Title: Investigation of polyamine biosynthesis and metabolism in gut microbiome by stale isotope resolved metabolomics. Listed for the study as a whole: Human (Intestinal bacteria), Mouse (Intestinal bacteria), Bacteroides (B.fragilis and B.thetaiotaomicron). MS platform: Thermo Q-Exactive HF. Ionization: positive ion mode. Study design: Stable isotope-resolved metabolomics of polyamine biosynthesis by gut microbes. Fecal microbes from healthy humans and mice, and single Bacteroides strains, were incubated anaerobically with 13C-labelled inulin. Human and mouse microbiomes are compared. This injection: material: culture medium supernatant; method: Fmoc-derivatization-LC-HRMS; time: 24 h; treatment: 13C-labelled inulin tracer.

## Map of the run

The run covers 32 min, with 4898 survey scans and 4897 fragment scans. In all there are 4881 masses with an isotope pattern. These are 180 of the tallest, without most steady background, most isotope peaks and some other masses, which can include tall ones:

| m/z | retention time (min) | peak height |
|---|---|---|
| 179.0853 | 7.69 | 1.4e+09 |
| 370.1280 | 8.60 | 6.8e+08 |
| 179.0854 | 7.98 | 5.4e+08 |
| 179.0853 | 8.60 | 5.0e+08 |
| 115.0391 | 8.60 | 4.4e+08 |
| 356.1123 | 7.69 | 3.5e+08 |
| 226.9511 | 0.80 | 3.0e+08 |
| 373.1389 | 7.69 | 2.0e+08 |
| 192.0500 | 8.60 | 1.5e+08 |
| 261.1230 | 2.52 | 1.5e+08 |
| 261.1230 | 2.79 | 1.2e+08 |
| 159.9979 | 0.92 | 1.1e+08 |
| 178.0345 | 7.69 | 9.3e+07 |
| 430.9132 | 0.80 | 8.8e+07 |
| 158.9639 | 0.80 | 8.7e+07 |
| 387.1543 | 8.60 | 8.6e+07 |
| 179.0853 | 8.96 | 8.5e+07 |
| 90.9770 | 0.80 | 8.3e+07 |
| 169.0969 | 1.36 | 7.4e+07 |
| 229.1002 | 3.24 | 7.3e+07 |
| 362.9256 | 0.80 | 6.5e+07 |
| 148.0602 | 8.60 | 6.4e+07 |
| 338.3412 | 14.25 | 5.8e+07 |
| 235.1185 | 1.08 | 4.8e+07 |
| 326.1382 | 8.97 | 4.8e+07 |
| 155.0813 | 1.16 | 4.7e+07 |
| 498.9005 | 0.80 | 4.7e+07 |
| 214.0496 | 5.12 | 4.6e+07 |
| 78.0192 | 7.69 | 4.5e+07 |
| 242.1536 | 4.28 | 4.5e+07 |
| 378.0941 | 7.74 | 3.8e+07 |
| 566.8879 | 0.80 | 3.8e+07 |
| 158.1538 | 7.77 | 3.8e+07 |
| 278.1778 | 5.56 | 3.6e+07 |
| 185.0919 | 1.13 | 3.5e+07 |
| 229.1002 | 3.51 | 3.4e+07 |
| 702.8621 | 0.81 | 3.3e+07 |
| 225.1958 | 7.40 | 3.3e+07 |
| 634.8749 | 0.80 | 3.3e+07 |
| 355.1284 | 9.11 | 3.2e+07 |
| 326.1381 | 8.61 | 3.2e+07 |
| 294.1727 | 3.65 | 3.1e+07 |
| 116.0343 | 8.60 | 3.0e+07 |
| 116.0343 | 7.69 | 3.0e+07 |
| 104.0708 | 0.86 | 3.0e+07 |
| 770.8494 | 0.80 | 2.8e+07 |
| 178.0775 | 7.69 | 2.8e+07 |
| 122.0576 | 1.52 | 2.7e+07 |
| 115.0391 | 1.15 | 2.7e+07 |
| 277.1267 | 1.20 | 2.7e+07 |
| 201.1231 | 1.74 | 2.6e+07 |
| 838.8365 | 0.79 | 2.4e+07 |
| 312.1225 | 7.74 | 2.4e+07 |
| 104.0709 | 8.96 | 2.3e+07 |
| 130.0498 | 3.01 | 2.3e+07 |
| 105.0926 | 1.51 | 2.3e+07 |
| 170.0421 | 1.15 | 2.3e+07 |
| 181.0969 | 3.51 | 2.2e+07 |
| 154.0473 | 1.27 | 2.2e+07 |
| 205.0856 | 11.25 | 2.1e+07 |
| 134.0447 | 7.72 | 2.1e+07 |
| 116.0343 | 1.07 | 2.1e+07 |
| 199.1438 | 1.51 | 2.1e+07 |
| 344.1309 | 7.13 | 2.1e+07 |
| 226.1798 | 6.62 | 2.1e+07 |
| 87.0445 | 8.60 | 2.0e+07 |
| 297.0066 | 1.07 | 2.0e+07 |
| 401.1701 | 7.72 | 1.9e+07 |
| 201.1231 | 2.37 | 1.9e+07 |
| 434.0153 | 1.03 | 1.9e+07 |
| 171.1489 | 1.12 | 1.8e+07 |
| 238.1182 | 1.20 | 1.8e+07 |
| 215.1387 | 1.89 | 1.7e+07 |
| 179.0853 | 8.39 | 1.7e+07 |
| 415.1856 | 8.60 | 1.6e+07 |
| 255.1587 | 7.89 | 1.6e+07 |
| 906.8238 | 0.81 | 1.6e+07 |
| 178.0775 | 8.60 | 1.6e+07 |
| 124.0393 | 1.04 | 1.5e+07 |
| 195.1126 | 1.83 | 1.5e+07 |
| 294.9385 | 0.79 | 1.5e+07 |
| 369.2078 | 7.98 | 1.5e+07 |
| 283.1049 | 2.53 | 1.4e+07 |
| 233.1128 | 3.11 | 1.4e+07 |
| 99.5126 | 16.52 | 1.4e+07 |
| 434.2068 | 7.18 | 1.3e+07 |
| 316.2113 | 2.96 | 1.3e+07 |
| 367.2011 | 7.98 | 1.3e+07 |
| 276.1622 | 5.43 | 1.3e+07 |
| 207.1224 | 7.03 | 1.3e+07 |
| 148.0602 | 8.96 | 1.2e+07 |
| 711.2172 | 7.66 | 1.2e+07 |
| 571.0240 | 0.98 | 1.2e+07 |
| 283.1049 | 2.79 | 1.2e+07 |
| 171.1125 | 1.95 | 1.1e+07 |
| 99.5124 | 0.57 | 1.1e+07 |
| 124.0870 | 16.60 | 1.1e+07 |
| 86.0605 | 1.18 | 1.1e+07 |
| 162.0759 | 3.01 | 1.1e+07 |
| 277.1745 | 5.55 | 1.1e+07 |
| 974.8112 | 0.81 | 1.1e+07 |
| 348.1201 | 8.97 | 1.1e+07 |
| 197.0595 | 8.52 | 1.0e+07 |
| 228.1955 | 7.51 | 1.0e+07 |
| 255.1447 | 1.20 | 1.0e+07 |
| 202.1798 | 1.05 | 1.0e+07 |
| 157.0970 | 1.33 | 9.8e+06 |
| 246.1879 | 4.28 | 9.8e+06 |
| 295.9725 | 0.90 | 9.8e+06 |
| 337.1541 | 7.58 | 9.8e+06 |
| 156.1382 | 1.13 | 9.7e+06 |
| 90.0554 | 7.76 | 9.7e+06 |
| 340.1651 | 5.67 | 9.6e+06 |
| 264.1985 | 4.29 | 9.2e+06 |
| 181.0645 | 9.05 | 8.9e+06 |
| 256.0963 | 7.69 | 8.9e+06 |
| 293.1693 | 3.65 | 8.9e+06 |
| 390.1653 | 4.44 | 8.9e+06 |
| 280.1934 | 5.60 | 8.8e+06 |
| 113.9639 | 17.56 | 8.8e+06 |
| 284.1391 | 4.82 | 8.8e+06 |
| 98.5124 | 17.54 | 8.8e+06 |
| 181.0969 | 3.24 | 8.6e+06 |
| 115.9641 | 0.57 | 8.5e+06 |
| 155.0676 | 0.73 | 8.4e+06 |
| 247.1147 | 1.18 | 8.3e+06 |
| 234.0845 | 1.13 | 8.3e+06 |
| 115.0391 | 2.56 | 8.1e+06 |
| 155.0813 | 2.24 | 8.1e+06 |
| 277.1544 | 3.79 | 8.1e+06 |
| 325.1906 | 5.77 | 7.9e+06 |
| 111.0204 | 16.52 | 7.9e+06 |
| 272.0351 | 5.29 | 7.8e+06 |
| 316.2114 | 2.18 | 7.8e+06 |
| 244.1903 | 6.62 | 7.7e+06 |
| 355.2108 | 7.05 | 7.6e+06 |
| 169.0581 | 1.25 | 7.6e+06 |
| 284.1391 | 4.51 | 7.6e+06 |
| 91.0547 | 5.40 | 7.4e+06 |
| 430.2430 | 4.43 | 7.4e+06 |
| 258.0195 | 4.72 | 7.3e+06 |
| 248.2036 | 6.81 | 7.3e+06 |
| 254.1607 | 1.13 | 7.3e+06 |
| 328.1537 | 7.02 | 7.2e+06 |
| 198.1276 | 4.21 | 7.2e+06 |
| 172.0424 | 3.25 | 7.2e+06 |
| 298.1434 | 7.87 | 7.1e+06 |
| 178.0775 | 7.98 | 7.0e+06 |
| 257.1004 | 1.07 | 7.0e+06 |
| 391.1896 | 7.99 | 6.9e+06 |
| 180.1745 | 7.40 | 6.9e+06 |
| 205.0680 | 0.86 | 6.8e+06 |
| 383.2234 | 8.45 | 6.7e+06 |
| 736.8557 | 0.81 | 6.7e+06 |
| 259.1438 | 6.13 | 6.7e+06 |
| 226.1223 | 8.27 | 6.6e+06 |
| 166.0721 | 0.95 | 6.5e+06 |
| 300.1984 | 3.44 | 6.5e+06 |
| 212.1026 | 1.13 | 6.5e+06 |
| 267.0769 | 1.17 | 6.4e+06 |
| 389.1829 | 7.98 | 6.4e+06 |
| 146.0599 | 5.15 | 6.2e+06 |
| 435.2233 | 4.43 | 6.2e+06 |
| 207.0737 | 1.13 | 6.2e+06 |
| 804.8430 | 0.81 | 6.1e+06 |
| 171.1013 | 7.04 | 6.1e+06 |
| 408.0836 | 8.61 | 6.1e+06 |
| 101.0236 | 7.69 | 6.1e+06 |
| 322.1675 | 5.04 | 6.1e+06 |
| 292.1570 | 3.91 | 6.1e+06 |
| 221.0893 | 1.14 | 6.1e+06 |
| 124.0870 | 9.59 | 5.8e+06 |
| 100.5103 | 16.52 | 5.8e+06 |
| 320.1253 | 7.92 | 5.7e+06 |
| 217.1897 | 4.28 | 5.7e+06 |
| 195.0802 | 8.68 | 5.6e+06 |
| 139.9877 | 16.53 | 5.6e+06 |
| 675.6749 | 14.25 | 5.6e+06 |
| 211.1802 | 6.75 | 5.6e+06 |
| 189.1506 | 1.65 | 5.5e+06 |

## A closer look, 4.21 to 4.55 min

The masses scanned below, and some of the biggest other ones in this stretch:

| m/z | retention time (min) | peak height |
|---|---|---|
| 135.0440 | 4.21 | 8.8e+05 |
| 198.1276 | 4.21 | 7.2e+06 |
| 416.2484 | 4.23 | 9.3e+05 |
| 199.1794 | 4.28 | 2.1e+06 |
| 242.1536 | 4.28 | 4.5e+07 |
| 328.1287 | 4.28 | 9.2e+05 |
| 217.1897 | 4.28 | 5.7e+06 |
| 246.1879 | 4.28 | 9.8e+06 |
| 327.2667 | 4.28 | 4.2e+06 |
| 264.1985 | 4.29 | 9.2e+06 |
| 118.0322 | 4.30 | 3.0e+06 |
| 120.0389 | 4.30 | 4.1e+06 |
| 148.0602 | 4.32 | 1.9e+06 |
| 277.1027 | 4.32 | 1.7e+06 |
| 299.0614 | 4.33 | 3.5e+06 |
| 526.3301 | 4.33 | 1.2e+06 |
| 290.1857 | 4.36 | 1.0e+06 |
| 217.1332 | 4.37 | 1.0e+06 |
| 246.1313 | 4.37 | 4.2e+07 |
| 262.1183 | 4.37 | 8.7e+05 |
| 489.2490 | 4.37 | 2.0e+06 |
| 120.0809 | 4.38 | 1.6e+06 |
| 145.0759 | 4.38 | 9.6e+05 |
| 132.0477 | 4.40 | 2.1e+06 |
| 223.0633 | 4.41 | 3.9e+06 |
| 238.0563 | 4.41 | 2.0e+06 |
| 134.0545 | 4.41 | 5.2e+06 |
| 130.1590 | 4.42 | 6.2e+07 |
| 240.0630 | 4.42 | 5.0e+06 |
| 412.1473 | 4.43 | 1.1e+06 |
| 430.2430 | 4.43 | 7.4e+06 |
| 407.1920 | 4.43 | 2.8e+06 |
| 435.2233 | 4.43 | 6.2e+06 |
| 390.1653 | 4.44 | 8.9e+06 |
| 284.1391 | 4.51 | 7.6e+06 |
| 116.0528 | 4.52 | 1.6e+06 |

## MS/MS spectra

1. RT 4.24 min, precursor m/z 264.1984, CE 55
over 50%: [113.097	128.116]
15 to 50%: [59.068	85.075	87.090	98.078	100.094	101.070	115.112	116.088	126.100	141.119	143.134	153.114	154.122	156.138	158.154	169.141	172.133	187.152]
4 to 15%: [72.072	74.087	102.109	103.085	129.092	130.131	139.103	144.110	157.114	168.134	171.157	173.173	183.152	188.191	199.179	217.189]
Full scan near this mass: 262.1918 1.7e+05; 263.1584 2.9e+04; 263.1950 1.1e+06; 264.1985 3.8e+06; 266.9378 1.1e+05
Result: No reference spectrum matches. No formula scored well.

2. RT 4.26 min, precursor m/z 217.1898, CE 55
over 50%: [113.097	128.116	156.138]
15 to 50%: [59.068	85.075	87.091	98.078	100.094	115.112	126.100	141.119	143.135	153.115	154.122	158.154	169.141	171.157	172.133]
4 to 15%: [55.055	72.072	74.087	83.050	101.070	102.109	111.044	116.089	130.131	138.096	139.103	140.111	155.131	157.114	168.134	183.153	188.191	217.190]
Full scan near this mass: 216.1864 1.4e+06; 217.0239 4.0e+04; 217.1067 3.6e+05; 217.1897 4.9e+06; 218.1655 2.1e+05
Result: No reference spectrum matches. No formula scored well. Losses from the precursor: C2H7N to 172.133. By mass alone: 158.154 C9H20NO+.

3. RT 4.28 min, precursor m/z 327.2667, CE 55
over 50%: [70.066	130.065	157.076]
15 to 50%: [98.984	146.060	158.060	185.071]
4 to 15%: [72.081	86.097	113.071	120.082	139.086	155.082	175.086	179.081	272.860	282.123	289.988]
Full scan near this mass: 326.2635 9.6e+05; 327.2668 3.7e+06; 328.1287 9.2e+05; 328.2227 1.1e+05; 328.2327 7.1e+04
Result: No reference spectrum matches. No formula scored well. By mass alone: 113.071 C5H9N2O+, 86.097 C5H12N+.

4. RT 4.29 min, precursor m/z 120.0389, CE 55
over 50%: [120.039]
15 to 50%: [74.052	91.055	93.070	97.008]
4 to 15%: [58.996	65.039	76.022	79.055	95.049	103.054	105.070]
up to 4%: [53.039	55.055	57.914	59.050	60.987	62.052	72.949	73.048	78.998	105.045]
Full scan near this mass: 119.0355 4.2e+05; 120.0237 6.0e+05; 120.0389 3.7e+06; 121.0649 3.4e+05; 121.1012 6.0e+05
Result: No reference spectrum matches. No formula scored well.

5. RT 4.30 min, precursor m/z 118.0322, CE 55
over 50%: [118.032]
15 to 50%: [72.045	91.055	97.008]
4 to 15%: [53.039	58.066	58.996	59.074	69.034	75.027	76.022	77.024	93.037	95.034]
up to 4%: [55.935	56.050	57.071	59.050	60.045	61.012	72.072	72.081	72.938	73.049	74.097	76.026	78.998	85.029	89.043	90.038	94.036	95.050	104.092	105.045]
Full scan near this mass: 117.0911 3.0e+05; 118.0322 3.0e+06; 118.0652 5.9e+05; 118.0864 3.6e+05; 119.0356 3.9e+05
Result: Ion formula probably C4H8NOS+. The call may need more than this one scan.

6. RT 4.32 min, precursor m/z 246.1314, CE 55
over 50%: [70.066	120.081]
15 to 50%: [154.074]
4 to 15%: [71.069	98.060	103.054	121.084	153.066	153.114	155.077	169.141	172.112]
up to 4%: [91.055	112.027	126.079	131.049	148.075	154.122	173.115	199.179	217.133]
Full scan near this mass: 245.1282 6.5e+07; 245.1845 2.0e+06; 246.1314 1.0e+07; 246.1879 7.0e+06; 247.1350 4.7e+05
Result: [M+H]+ of C14H16N2O2; a weak lead is cyclo(L-Phe-D-Pro), O=C1NC(Cc2ccccc2)C(=O)N2CCCC12 or something close to it. What was isolated is the M+1 isotope of that ion.

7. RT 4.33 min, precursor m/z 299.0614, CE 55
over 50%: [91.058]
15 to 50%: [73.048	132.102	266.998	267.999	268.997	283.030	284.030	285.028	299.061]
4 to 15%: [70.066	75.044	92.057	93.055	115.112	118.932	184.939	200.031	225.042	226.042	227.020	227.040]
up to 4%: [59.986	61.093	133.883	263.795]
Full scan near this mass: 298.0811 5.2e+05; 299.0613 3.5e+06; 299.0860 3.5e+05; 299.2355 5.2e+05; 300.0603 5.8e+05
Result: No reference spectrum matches. No formula scored well. By mass alone: 93.055 C3H9O3+.

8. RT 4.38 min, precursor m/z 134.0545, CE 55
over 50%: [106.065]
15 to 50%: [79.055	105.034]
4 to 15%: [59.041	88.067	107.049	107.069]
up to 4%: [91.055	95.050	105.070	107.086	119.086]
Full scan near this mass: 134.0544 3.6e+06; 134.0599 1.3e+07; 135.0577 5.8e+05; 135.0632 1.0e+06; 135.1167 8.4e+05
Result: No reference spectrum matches. No formula scored well. The spectrum may be mixed.

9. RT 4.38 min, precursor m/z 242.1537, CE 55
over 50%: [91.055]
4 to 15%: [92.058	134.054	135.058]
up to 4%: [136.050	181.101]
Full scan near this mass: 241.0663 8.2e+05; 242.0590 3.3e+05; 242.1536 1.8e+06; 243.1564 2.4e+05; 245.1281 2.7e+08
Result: Ion formula C16H20NO+; adduct and structure open.
Fragment ions:
- 91.055: C7H7+ (C9H13NO lost)

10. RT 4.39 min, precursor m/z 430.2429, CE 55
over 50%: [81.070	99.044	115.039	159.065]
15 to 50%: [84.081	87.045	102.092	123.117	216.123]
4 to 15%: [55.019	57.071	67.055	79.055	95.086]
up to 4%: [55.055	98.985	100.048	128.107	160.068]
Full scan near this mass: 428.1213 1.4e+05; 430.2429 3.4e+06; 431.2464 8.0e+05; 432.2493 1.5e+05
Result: Likely COC(=O)CCC(=O)OCCN1C(C)(C)CC(OC(=O)CCC(=O)OC)CC1(C)C (C21H35NO8, [M+H]+).
Fragment ions:
- 55.019: C3H3O+
- 57.071: C4H9+
- 67.055: C5H7+
- 79.055: C6H7+
- 81.070: C6H9+
- 84.081: C5H10N+ tetrahydropyridinium (piperidine type)
- 87.045: C4H7O2+
- 95.086: C7H11+
- 99.044: C5H7O2+
- 102.092: C5H12NO+
- 115.039: C5H7O3+
- 123.117: C9H15+
- 159.065: C7H11O4+
- 216.123: C10H18NO4+
Chance of each structure for C21H35NO8 [M+H]+:
- COC(=O)CCC(=O)OCCN1C(C)(C)CC(OC(=O)CCC(=O)OC)CC1(C)C, p=0.74
- not listed, p=0.26

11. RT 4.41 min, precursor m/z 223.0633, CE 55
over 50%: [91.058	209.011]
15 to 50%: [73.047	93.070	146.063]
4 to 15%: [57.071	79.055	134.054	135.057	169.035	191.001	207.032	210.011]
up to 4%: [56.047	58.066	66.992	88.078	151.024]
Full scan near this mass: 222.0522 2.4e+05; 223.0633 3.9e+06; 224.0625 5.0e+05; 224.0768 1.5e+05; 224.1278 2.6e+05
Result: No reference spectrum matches. No formula scored well. By mass alone: 93.070 C7H9+, 79.055 C6H7+.

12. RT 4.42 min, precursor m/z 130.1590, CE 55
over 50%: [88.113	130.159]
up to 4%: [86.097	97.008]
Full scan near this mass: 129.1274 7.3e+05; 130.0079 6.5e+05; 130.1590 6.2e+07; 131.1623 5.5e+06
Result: Ion formula C8H20N+; adduct and structure open. Class: Organonitrogen compounds.
Fragment ions:
- 88.113: C5H14N+ (C3H6 lost)
- 130.159: C8H20N+ (precursor)

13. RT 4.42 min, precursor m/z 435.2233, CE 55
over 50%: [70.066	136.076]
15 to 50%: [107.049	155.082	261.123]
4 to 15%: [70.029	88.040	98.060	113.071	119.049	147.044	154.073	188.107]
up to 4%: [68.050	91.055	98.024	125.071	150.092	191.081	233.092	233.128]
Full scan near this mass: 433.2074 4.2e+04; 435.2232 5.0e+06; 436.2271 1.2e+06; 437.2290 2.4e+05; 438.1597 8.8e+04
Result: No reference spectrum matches. No formula scored well. By mass alone: 155.082 C7H11N2O2+, 136.076 C8H10NO+, 119.049 C8H7O+, 113.071 C5H9N2O+, 107.049 C7H7O+, 98.060 C5H8NO+, 88.040 C3H6NO2+. Often a marker: 136.076 (tyrosine immonium); isomers are possible.

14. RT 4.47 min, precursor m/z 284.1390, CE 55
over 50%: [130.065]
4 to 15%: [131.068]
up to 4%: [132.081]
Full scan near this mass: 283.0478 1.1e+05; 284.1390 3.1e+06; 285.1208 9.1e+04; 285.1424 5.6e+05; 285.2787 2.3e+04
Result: Level 2: cyclo(L-Trp-L-Pro) | C16H17N3O2 | [M+H]+ | O=C1NC(Cc2c[nH]c3ccccc23)C(=O)N2CCCC12 Isomers are not excluded. Compound class: Organic acids and derivatives / Carboxylic acids and derivatives.
Fragment ions:
- 130.065: C9H8N+ indolylmethyl (quinolinium)
- 132.081: C9H10N+ (C7H8N2O2 lost)

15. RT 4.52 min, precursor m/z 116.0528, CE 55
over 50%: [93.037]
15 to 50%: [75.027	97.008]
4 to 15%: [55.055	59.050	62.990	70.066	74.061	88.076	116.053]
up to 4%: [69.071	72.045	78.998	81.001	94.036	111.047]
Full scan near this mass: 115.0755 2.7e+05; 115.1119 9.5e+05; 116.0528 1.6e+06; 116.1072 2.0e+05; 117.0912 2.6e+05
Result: Ion formula probably C5H10NS+. Much of the strong signal is not assigned to this ion.

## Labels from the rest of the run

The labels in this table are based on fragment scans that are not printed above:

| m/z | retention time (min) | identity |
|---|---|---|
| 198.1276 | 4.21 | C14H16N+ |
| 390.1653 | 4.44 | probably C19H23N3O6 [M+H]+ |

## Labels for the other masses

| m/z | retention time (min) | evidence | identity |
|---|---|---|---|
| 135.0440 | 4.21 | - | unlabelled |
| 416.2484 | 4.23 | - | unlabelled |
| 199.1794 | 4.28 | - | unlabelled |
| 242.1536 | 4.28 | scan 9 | C16H20NO+ |
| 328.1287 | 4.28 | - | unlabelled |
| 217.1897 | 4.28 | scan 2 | unlabelled |
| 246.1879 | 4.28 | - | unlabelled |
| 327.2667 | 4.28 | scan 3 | unlabelled |
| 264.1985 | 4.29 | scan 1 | unlabelled |
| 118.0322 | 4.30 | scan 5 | tentatively C4H8NOS+ |
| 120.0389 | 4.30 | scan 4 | unlabelled |
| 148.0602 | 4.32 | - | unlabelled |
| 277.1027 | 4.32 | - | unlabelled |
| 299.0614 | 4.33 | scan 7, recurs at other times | unlabelled (perhaps background, or a peak's tail) |
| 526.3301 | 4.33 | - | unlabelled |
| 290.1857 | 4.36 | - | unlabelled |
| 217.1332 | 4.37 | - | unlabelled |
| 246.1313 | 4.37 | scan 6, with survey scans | probably an isotope peak of 245.1281 |
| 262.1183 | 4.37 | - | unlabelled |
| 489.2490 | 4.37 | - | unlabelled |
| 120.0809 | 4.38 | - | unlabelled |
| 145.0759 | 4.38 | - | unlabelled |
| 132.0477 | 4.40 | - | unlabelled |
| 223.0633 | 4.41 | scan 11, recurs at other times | unlabelled (perhaps background, or a peak's tail) |
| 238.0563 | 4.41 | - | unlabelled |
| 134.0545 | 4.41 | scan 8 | unlabelled |
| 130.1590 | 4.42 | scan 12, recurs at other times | C8H20N+ (perhaps background, or a peak's tail) |
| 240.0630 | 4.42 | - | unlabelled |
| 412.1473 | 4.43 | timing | probably [M+Na]+ of the molecule that gives 390.1653 (C19H23N3O6) |
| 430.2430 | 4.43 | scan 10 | likely COC(=O)CCC(=O)OCCN1C(C)(C)CC(OC(=O)CCC(=O)OC)CC1(C)C, C21H35NO8 [M+H]+, usually a lab contaminant |
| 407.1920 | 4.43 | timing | probably [M+NH4]+ of the molecule that gives 390.1653 (C19H23N3O6) |
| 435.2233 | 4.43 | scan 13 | unlabelled |
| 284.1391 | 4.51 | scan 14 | putatively cyclo(L-Trp-L-Pro), C16H17N3O2 [M+H]+ |
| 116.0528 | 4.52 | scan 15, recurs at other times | tentatively C5H10NS+ (the spectrum may be mixed) (perhaps background, or a peak's tail) |

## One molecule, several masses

- At 4.44 min, 3 masses probably come from one molecule, C19H23N3O6: 390.1653 [M+H]+, 412.1473 [M+Na]+ and 407.1920 [M+NH4]+.